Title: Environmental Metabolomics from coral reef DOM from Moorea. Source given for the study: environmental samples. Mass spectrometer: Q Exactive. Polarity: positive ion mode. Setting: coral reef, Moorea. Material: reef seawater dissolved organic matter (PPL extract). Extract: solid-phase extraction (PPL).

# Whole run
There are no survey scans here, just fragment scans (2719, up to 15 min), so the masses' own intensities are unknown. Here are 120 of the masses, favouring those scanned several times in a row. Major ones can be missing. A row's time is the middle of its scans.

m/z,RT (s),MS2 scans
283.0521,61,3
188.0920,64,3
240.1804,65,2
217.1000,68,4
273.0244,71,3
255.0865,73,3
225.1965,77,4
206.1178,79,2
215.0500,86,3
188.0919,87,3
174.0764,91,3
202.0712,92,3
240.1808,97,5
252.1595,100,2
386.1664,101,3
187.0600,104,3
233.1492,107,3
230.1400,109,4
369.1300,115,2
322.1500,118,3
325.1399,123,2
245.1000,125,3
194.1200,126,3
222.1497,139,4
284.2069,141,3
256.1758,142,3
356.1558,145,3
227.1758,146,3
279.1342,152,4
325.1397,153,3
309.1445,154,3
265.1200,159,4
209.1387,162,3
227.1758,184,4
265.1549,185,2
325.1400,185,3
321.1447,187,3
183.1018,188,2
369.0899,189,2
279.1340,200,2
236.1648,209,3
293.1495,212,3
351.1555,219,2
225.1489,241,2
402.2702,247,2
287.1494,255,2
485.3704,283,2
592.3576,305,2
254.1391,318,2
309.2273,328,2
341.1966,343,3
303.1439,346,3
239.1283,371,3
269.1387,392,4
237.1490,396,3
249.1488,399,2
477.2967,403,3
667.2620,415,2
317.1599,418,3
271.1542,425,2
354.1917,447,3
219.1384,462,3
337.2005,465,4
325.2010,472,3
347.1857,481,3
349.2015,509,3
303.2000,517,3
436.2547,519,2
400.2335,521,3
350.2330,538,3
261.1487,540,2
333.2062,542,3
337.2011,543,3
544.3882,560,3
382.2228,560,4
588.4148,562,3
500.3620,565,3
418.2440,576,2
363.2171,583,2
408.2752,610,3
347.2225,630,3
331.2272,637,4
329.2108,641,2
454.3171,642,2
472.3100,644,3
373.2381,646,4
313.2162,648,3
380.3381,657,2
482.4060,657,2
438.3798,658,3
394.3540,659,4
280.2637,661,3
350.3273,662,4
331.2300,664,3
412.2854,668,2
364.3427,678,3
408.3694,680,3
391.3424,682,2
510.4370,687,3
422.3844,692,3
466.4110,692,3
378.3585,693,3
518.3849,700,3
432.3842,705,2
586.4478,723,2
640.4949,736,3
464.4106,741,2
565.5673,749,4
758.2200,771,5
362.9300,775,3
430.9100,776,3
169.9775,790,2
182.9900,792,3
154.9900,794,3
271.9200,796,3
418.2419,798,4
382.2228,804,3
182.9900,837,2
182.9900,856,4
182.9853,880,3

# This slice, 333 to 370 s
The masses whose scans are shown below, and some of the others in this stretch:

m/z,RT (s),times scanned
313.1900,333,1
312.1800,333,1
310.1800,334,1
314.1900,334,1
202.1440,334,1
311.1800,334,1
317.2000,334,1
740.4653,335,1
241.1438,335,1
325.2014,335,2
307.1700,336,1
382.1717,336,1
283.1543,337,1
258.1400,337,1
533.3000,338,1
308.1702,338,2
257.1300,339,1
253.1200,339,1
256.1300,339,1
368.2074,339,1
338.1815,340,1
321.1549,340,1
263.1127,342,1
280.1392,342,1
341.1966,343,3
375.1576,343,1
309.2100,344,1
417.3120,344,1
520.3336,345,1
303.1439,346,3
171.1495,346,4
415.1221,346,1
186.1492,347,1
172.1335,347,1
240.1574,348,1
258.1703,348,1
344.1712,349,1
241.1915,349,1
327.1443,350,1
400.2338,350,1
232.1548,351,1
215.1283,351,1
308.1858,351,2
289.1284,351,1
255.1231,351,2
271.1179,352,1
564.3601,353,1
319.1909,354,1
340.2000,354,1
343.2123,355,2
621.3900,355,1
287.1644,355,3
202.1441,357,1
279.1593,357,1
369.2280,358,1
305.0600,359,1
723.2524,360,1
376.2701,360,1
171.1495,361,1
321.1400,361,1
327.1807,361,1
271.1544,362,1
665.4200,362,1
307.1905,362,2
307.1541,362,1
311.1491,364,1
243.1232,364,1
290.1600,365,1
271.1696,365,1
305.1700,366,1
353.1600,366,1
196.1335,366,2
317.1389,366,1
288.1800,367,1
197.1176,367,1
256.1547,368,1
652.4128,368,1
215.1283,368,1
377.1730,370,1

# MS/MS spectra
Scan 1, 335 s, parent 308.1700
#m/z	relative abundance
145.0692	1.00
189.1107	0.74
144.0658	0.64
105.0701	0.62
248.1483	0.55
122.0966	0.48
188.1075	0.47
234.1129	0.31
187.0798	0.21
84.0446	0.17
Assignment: Losses from the precursor: C2H4O2 to 248.1483. Small ions: 144.0658 C6H10NO3+, 122.0966 C8H12N+, 105.0701 C8H9+, 84.0446 C4H6NO+. Possible markers: 84.0446 (glutamate or glutamine fragment). No formula scored well. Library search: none.

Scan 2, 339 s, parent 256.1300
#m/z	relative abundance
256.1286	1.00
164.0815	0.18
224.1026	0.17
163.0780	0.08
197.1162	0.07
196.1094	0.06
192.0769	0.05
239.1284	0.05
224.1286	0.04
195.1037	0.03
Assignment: Losses from the precursor: CH4O to 224.1026, C2H4O2 to 196.1094. Small ions: 164.0815 C8H10N3O+. No formula scored well. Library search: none.

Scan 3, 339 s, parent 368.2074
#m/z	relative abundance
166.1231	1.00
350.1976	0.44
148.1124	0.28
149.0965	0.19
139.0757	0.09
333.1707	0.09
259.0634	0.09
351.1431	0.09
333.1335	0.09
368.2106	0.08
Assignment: Ion C19H30NO6+, likely [M+H]+ of C19H29NO6; structure open.
Peaks:
- 139.0757 C8H11O2+
- 148.1124 C10H14N+
- 149.0965 C10H13O+
- 166.1231 C10H16NO+
- 333.1707 C19H25O5+ loss of H2O + NH3
- 350.1976 C19H28NO5+ loss of H2O
- 368.2106 precursor

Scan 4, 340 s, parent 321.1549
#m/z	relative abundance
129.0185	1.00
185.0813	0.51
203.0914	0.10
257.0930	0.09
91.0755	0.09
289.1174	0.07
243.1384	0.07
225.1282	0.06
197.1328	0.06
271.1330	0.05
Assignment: Ion C14H25O8+, likely [M+H]+ of C14H24O8; structure open.
Peaks:
- 91.0755 C4H11O2+
- 129.0185 C5H5O4+
- 185.0813 C9H13O4+
- 203.0914 C9H15O5+

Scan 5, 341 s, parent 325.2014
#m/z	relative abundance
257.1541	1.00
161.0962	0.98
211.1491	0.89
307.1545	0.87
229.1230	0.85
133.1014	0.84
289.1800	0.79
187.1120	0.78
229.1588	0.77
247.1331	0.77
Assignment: Ion C18H29O5+, likely [M+H]+ of C18H28O5; structure open.
Peaks:
- 133.1014 C10H13+
- 161.0962 C11H13O+
- 211.1491 C16H19+
- 229.1230 C15H17O2+
- 229.1588 C16H21O+
- 247.1331 C15H19O3+
- 257.1541 C17H21O2+
- 289.1800 C18H25O3+ loss of 2 H2O

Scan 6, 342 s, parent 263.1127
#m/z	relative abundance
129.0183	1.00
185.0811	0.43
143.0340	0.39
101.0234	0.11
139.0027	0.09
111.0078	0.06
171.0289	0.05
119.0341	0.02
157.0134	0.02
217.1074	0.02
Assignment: Ion C11H19O7+, likely [M+H]+ of C11H18O7; structure open. Class: Carboxylic acids and derivatives.
Peaks:
- 101.0234 C4H5O3+
- 111.0078 C5H3O3+
- 129.0183 C5H5O4+
- 143.0340 C6H7O4+
- 185.0811 C9H13O4+ loss of C2H6O3
Structure candidates for C11H18O7 [M+H]+, most likely first:
- CCCCOC(=O)CC(O)(CC(=O)OC)C(=O)O (in silico), p=5%
- CCCCOC(=O)CC(O)(CC(=O)O)C(=O)OC (in silico), p=4%
- CCCOC(=O)CC(O)(CC(=O)OC)C(=O)OC, p=3%
- none of these, p=88%

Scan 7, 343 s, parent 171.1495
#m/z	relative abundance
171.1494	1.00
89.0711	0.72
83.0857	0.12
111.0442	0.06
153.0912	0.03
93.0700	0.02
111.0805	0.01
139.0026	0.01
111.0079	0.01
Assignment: Ion C9H19N2O+, likely [M+H]+ of C9H18N2O; structure open.
Peaks:
- 83.0857 C6H11+ loss of C3H8N2O
- 89.0711 C3H9N2O+ loss of C6H10
- 171.1494 precursor
Structure candidates for C9H18N2O [M+H]+, most likely first:
- 3-Cyclohexyl-1,1-dimethylurea, CN(C)C(=O)NC1CCCCC1, p=14%
- 1-Cyclohexyl-3-ethylurea, CCNC(=O)NC1CCCCC1, p=5%
- none of these, p=81%

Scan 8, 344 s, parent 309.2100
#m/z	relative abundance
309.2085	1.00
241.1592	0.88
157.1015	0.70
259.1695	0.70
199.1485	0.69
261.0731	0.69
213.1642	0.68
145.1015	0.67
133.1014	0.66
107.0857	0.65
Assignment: Small ions: 145.1015 C11H13+, 133.1014 C10H13+, 107.0857 C8H11+. No formula scored well. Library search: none.

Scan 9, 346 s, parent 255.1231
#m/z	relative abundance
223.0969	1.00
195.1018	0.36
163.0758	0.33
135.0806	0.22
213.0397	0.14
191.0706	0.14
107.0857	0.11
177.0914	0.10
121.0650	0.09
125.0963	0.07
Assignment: The ion is C13H19O5+.
Peaks:
- 107.0857 C8H11+
- 121.0650 C8H9O+
- 125.0963 C8H13O+
- 135.0806 C9H11O+
- 163.0758 C10H11O2+ loss of C3H8O3
- 177.0914 C11H13O2+ loss of C2H6O3
- 191.0706 C11H11O3+
- 195.1018 C11H15O3+ loss of C2H4O2
- 223.0969 C12H15O4+ loss of CH4O

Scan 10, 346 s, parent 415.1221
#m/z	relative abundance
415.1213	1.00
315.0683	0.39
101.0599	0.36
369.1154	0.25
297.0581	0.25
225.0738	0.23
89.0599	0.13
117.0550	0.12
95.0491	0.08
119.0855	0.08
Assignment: Ion C16H24NaO11+, likely [M+Na]+ of C16H24O11; structure open.
Peaks:
- 89.0599 C4H9O2+
- 95.0491 C6H7O+
- 101.0599 C5H9O2+
- 117.0550 C5H9O3+
- 119.0855 C9H11+
- 225.0738 C9H14NaO5+
- 297.0581 C11H14NaO8+
- 315.0683 C11H16NaO9+
- 369.1154 C15H22NaO9+ loss of CH2O2
- 415.1213 precursor

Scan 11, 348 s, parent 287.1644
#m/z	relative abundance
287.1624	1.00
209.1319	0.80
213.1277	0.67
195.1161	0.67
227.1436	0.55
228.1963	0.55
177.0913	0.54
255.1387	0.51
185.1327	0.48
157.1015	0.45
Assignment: Losses from the precursor: CH4O to 255.1387, C2H4O2 to 227.1436. Small ions: 157.1015 C12H13+. No formula scored well. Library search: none.

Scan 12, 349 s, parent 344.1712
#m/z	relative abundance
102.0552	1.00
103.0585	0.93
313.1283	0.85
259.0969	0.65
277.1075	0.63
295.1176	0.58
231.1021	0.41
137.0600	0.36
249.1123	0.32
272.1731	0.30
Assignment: The ion is C16H26NO7+.
Peaks:
- 137.0600 C8H9O2+
- 231.1021 C14H15O3+
- 249.1123 C14H17O4+
- 259.0969 C15H15O4+
- 277.1075 C15H17O5+
- 295.1176 C15H19O6+
- 313.1283 C15H21O7+ loss of CH5N

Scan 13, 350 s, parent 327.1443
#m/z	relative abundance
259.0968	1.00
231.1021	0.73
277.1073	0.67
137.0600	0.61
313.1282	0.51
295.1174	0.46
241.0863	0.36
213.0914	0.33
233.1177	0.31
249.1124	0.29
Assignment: The ion is C16H23O7+.
Peaks:
- 137.0600 C8H9O2+
- 213.0914 C14H13O2+
- 231.1021 C14H15O3+
- 233.1177 C14H17O3+ loss of C2H6O4
- 241.0863 C15H13O3+
- 249.1124 C14H17O4+ loss of C2H6O3
- 259.0968 C15H15O4+
- 277.1073 C15H17O5+
- 295.1174 C15H19O6+ loss of CH4O
- 313.1282 C15H21O7+ loss of CH2

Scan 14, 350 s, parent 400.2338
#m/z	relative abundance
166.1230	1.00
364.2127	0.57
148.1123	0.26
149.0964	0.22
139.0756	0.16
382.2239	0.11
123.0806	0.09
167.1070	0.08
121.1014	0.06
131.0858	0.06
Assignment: The ion is C20H34NO7+.
Peaks:
- 121.1014 C9H13+
- 123.0806 C8H11O+
- 131.0858 C10H11+
- 139.0756 C8H11O2+
- 148.1123 C10H14N+
- 149.0964 C10H13O+
- 166.1230 C10H16NO+
- 167.1070 C10H15O2+
- 364.2127 C20H30NO5+ loss of 2 H2O
- 382.2239 C20H32NO6+ loss of H2O

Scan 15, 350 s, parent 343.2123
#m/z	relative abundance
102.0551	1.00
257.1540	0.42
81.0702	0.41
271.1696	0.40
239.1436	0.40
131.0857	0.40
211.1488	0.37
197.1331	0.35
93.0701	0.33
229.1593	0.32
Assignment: Ion C18H31O6+, likely [M+H]+ of C18H30O6; structure open.
Peaks:
- 81.0702 C6H9+
- 93.0701 C7H9+
- 131.0857 C10H11+
- 197.1331 C15H17+
- 211.1488 C16H19+
- 229.1593 C16H21O+
- 239.1436 C17H19O+
- 257.1540 C17H21O2+
- 271.1696 C18H23O2+

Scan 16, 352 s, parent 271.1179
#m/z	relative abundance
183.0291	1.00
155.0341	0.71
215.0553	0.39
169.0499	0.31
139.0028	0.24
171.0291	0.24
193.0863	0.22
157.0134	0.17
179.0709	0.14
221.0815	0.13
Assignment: The ion is C13H19O6+.
Peaks:
- 155.0341 C7H7O4+
- 157.0134 C6H5O5+
- 169.0499 C8H9O4+
- 171.0291 C7H7O5+
- 179.0709 C10H11O3+ loss of C3H8O3
- 183.0291 C8H7O5+ loss of C5H12O
- 193.0863 C11H13O3+ loss of C2H6O3
- 215.0553 C9H11O6+ loss of C4H8
- 221.0815 C12H13O4+

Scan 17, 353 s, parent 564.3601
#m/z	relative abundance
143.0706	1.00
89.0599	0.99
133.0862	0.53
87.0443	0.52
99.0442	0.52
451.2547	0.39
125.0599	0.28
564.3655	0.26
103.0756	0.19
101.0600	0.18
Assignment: Ion C24H54NO13+, likely [M+NH4]+ of C24H50O13; structure open. Class: Organooxygen compounds.
Peaks:
- 87.0443 C4H7O2+
- 89.0599 C4H9O2+
- 99.0442 C5H7O2+
- 101.0600 C5H9O2+
- 103.0756 C5H11O2+
- 125.0599 C7H9O2+
- 133.0862 C6H13O3+
- 143.0706 C7H11O3+
- 451.2547 C21H39O10+
- 564.3655 precursor
Structure candidates for C24H50O13 [M+NH4]+, most likely first:
- dodecaethylene glycol, OCCOCCOCCOCCOCCOCCOCCOCCOCCOCCOCCOCCO, p=20%
- none of these, p=80%

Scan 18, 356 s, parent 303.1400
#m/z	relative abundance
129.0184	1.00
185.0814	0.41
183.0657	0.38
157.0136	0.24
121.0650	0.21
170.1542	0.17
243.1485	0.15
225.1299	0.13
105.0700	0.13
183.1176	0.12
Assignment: Small ions: 121.0650 C8H9O+, 105.0700 C8H9+. No formula scored well. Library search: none.

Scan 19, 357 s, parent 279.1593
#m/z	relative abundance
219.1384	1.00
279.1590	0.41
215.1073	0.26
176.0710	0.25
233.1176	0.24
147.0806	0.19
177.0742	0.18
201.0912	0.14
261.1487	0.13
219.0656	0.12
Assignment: Ion C16H23O4+, likely [M+H]+ of C16H22O4; structure open.
Peaks:
- 147.0806 C10H11O+
- 201.0912 C13H13O2+
- 215.1073 C14H15O2+
- 219.1384 C14H19O2+ loss of C2H4O2
- 233.1176 C14H17O3+ loss of C2H6O
- 261.1487 C16H21O3+ loss of H2O
- 279.1590 precursor

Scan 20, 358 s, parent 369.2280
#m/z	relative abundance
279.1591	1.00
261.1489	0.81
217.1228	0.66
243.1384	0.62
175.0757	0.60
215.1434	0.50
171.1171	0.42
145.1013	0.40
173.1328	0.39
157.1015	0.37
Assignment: Ion C20H33O6+, likely [M+H]+ of C20H32O6; structure open.
Peaks:
- 145.1013 C11H13+
- 157.1015 C12H13+
- 171.1171 C13H15+
- 173.1328 C13H17+
- 175.0757 C11H11O2+
- 279.1591 C16H23O4+ loss of C4H10O2

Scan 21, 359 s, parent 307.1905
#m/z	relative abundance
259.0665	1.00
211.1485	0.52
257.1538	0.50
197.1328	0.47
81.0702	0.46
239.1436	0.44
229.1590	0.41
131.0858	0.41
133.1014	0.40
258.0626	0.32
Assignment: The ion is C18H27O4+.
Peaks:
- 81.0702 C6H9+
- 131.0858 C10H11+
- 133.1014 C10H13+
- 197.1328 C15H17+
- 211.1485 C16H19+
- 229.1590 C16H21O+ loss of C2H6O3
- 239.1436 C17H19O+
- 257.1538 C17H21O2+

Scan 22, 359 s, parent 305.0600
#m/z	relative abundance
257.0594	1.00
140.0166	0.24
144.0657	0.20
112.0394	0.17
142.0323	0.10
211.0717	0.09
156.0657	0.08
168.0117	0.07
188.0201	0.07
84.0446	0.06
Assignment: Small ions: 144.0657 C6H10NO3+, 112.0394 C5H6NO2+, 84.0446 C4H6NO+. Tentative formulas, best first: C14H13N2O4S+ 0.24. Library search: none.

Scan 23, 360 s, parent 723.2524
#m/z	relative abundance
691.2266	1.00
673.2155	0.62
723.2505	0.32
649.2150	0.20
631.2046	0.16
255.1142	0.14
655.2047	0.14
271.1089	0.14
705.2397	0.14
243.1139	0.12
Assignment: Losses from the precursor: CH4O to 691.2266. Tentative formulas, best first: C32H40FN4O14+ 0.70; C35H39N4O13+ 0.18. The first would be C32H39FN4O14 as [M+H]+. If C32H40FN4O14+: assigned product ions: 705.2397 C32H38FN4O13+, 691.2266 C31H36FN4O13+, 673.2155 C31H34FN4O12+, 655.2047 C31H32FN4O11+. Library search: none.

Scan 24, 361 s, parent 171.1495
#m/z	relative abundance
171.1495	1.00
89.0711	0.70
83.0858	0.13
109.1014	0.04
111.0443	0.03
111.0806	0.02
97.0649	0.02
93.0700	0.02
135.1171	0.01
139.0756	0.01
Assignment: Ion C9H19N2O+, likely [M+H]+ of C9H18N2O; structure open.
Peaks:
- 83.0858 C6H11+ loss of C3H8N2O
- 89.0711 C3H9N2O+ loss of C6H10
- 109.1014 C8H13+ loss of CH6N2O
- 171.1495 precursor
Structure candidates for C9H18N2O [M+H]+, most likely first:
- 3-Cyclohexyl-1,1-dimethylurea, CN(C)C(=O)NC1CCCCC1, p=14%
- 1-Cyclohexyl-3-ethylurea, CCNC(=O)NC1CCCCC1, p=5%
- none of these, p=81%

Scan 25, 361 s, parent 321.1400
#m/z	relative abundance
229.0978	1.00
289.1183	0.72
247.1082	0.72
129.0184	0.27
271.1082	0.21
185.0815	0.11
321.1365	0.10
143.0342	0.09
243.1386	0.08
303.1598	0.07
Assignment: No formula scored well. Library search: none.

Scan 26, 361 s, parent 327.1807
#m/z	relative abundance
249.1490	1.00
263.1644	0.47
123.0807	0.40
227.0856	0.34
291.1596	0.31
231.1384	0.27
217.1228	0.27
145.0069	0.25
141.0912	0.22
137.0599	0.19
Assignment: Losses from the precursor: 2 H2O to 291.1596, CH2O2 + H2O to 263.1644. Tentative formulas, best first: C17H27O6+ 0.90. If C17H27O6+: fragments: 291.1596 C17H23O4+, 263.1644 C16H23O3+, 249.1490 C15H21O3+, 231.1384 C15H19O2+, 217.1228 C14H17O2+, 141.0912 C8H13O2+, 137.0599 C8H9O2+, 123.0807 C8H11O+. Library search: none.

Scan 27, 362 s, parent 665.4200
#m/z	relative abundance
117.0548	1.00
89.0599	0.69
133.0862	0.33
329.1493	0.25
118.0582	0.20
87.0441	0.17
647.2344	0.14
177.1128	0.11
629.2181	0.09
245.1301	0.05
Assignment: Small ions: 133.0862 C6H13O3+, 117.0548 C5H9O3+, 89.0599 C4H9O2+, 87.0441 C4H7O2+. Possible markers: 133.0862 (polyethylene glycol unit), 89.0599 (polyethylene glycol unit). No formula scored well. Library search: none.

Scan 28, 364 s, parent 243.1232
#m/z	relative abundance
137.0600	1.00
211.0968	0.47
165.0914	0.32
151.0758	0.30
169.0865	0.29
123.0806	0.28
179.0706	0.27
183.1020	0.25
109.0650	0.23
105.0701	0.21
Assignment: Ion C12H19O5+, likely [M+H]+ of C12H18O5; structure open.
Peaks:
- 105.0701 C8H9+
- 109.0650 C7H9O+
- 123.0806 C8H11O+
- 137.0600 C8H9O2+
- 151.0758 C9H11O2+ loss of C3H8O3
- 165.0914 C10H13O2+ loss of C2H6O3
- 169.0865 C9H13O3+ loss of C3H6O2
- 179.0706 C10H11O3+
- 183.1020 C10H15O3+ loss of C2H4O2
- 211.0968 C11H15O4+ loss of CH4O

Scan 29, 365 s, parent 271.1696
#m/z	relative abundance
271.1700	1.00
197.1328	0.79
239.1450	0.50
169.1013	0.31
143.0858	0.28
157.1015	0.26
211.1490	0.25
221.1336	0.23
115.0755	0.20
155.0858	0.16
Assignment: The ion is C18H23O2+.
Peaks:
- 115.0755 C6H11O2+
- 143.0858 C11H11+
- 155.0858 C12H11+
- 157.1015 C12H13+
- 169.1013 C13H13+
- 197.1328 C15H17+ loss of C3H6O2
- 211.1490 C16H19+ loss of C2H4O2
- 221.1336 C17H17+
- 271.1700 precursor

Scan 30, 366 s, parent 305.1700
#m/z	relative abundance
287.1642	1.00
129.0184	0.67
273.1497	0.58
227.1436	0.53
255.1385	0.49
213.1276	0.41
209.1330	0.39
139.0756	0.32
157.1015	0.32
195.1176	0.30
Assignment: Small ions: 157.1015 C12H13+, 129.0184 C5H5O4+. No formula scored well. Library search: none.

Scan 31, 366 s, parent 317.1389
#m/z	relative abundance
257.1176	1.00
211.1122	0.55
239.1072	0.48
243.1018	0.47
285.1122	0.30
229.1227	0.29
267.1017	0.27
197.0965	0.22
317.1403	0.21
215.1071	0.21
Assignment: The ion is C18H21O5+.
Peaks:
- 197.0965 C14H13O+
- 211.1122 C15H15O+
- 215.1071 C14H15O2+
- 229.1227 C15H17O2+ loss of C3H4O3
- 239.1072 C16H15O2+ loss of C2H6O3
- 243.1018 C15H15O3+ loss of C3H6O2
- 257.1176 C16H17O3+ loss of C2H4O2
- 267.1017 C17H15O3+
- 285.1122 C17H17O4+ loss of CH4O
- 317.1403 precursor

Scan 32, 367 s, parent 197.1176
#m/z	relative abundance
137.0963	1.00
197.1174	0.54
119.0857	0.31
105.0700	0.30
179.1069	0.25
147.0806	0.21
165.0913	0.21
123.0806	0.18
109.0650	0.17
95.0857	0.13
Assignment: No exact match. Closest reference: Methyl jasmonate, CCC=CCC1C(=O)CCC1CC(=O)OC ([M+H]+ 225.1485), shifted by -28.0313 (-C2H4). Ion C11H17O3+, neutral C11H16O3. The formula is firmer than the structure.
Peaks:
- 95.0857 C7H11+
- 105.0700 C8H9+ loss of C3H8O3
- 109.0650 C7H9O+ loss of C4H8O2
- 119.0857 C9H11+ loss of C2H6O3
- 123.0806 C8H11O+ loss of C3H6O2
- 137.0963 C9H13O+ loss of C2H4O2
- 147.0806 C10H11O+
- 165.0913 C10H13O2+ loss of CH4O
- 179.1069 C11H15O2+ loss of H2O
- 197.1174 precursor

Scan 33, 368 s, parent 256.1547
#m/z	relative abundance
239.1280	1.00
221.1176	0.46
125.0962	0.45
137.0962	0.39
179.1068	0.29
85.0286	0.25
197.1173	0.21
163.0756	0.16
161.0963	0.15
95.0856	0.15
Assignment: The ion is C13H22NO4+.
Peaks:
- 85.0286 C4H5O2+
- 95.0856 C7H11+
- 125.0962 C8H13O+
- 137.0962 C9H13O+
- 161.0963 C11H13O+
- 163.0756 C10H11O2+
- 179.1068 C11H15O2+ loss of C2H7NO2
- 197.1173 C11H17O3+ loss of C2H5NO
- 221.1176 C13H17O3+ loss of H2O + NH3
- 239.1280 C13H19O4+ loss of NH3

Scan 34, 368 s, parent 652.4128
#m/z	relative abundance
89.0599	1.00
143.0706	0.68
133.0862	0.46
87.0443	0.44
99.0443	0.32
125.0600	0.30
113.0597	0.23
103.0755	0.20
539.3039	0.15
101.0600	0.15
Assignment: Tentatively HO-PEG14-OH, OCCOCCOCCOCCOCCOCCOCCOCCOCCOCCOCCOCCOCCOCCO or a related isomer (C28H58O15, [M+NH4]+).
Peaks:
- 87.0443 C4H7O2+
- 89.0599 C4H9O2+
- 99.0443 C5H7O2+
- 101.0600 C5H9O2+
- 103.0755 C5H11O2+
- 113.0597 C6H9O2+
- 125.0600 C7H9O2+
- 133.0862 C6H13O3+
- 143.0706 C7H11O3+

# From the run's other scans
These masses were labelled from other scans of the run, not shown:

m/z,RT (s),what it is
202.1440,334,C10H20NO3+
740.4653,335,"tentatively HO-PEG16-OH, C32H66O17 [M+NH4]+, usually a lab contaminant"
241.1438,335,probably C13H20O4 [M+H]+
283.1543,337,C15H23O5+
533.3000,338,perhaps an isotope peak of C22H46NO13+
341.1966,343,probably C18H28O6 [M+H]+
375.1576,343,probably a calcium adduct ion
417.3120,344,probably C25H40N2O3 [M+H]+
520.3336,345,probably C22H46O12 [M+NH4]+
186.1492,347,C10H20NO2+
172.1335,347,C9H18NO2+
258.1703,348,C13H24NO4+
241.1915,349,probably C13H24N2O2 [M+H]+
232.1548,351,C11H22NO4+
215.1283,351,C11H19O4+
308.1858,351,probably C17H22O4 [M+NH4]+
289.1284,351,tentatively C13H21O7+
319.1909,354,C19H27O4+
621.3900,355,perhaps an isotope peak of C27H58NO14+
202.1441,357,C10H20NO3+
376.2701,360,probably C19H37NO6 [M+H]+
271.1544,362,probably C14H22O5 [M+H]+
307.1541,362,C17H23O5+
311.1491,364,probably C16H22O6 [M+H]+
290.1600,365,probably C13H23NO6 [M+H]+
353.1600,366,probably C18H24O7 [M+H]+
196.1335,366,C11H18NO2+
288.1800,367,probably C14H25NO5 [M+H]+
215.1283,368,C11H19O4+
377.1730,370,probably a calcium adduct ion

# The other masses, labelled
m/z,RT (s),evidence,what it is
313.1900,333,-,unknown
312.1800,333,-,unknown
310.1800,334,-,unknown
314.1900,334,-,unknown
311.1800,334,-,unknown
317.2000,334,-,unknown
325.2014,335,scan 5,probably C18H28O5 [M+H]+
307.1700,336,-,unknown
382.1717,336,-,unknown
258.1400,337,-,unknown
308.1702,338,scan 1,unknown
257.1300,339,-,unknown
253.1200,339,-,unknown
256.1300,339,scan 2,unknown
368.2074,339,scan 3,probably C19H29NO6 [M+H]+
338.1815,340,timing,probably [M+NH4]+ of the molecule that gives 321.1549 (C14H24O8)
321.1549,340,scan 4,probably C14H24O8 [M+H]+
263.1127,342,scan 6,probably C11H18O7 [M+H]+
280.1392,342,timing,probably [M+NH4]+ of the molecule that gives 263.1127 (C11H18O7)
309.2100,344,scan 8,unknown
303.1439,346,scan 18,unknown
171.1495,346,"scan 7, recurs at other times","probably C9H18N2O [M+H]+ (perhaps background, or a peak's tail)"
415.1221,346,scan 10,probably C16H24O11 [M+Na]+
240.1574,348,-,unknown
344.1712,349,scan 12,C16H26NO7+
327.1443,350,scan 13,C16H23O7+
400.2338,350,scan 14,C20H34NO7+
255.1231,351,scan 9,C13H19O5+
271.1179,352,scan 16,C13H19O6+
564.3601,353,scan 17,probably C24H50O13 [M+NH4]+
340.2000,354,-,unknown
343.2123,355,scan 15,probably C18H30O6 [M+H]+
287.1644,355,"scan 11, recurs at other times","unknown (perhaps background, or a peak's tail)"
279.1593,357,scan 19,probably C16H22O4 [M+H]+
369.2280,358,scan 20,probably C20H32O6 [M+H]+
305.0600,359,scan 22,unknown
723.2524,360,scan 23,unknown
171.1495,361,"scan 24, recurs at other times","probably C9H18N2O [M+H]+ (perhaps background, or a peak's tail)"
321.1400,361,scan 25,unknown
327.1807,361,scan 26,unknown
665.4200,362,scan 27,unknown
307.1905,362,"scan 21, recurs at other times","C18H27O4+ (perhaps background, or a peak's tail)"
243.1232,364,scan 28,probably C12H18O5 [M+H]+
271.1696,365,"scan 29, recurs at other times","C18H23O2+ (perhaps background, or a peak's tail)"
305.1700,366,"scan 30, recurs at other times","unknown (perhaps background, or a peak's tail)"
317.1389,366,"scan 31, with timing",probably [M+H-2H2O]+ of the molecule that gives 353.1600 (C18H24O7)
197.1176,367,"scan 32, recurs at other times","probably C11H16O3 [M+H]+ (perhaps background, or a peak's tail)"
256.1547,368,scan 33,C13H22NO4+
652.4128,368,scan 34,"tentatively HO-PEG14-OH or an isomer, C28H58O15 [M+NH4]+, usually a lab contaminant"

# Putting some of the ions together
- At 340 s, 2 masses probably come from one molecule, C14H24O8: 321.1549 [M+H]+ and 338.1815 [M+NH4]+.
- At 342 s, 2 masses probably come from one molecule, C11H18O7: 263.1127 [M+H]+ and 280.1392 [M+NH4]+.
- At 366 s, 2 masses probably come from one molecule, C18H24O7: 353.1600 [M+H]+ and 317.1389 [M+H-2H2O]+.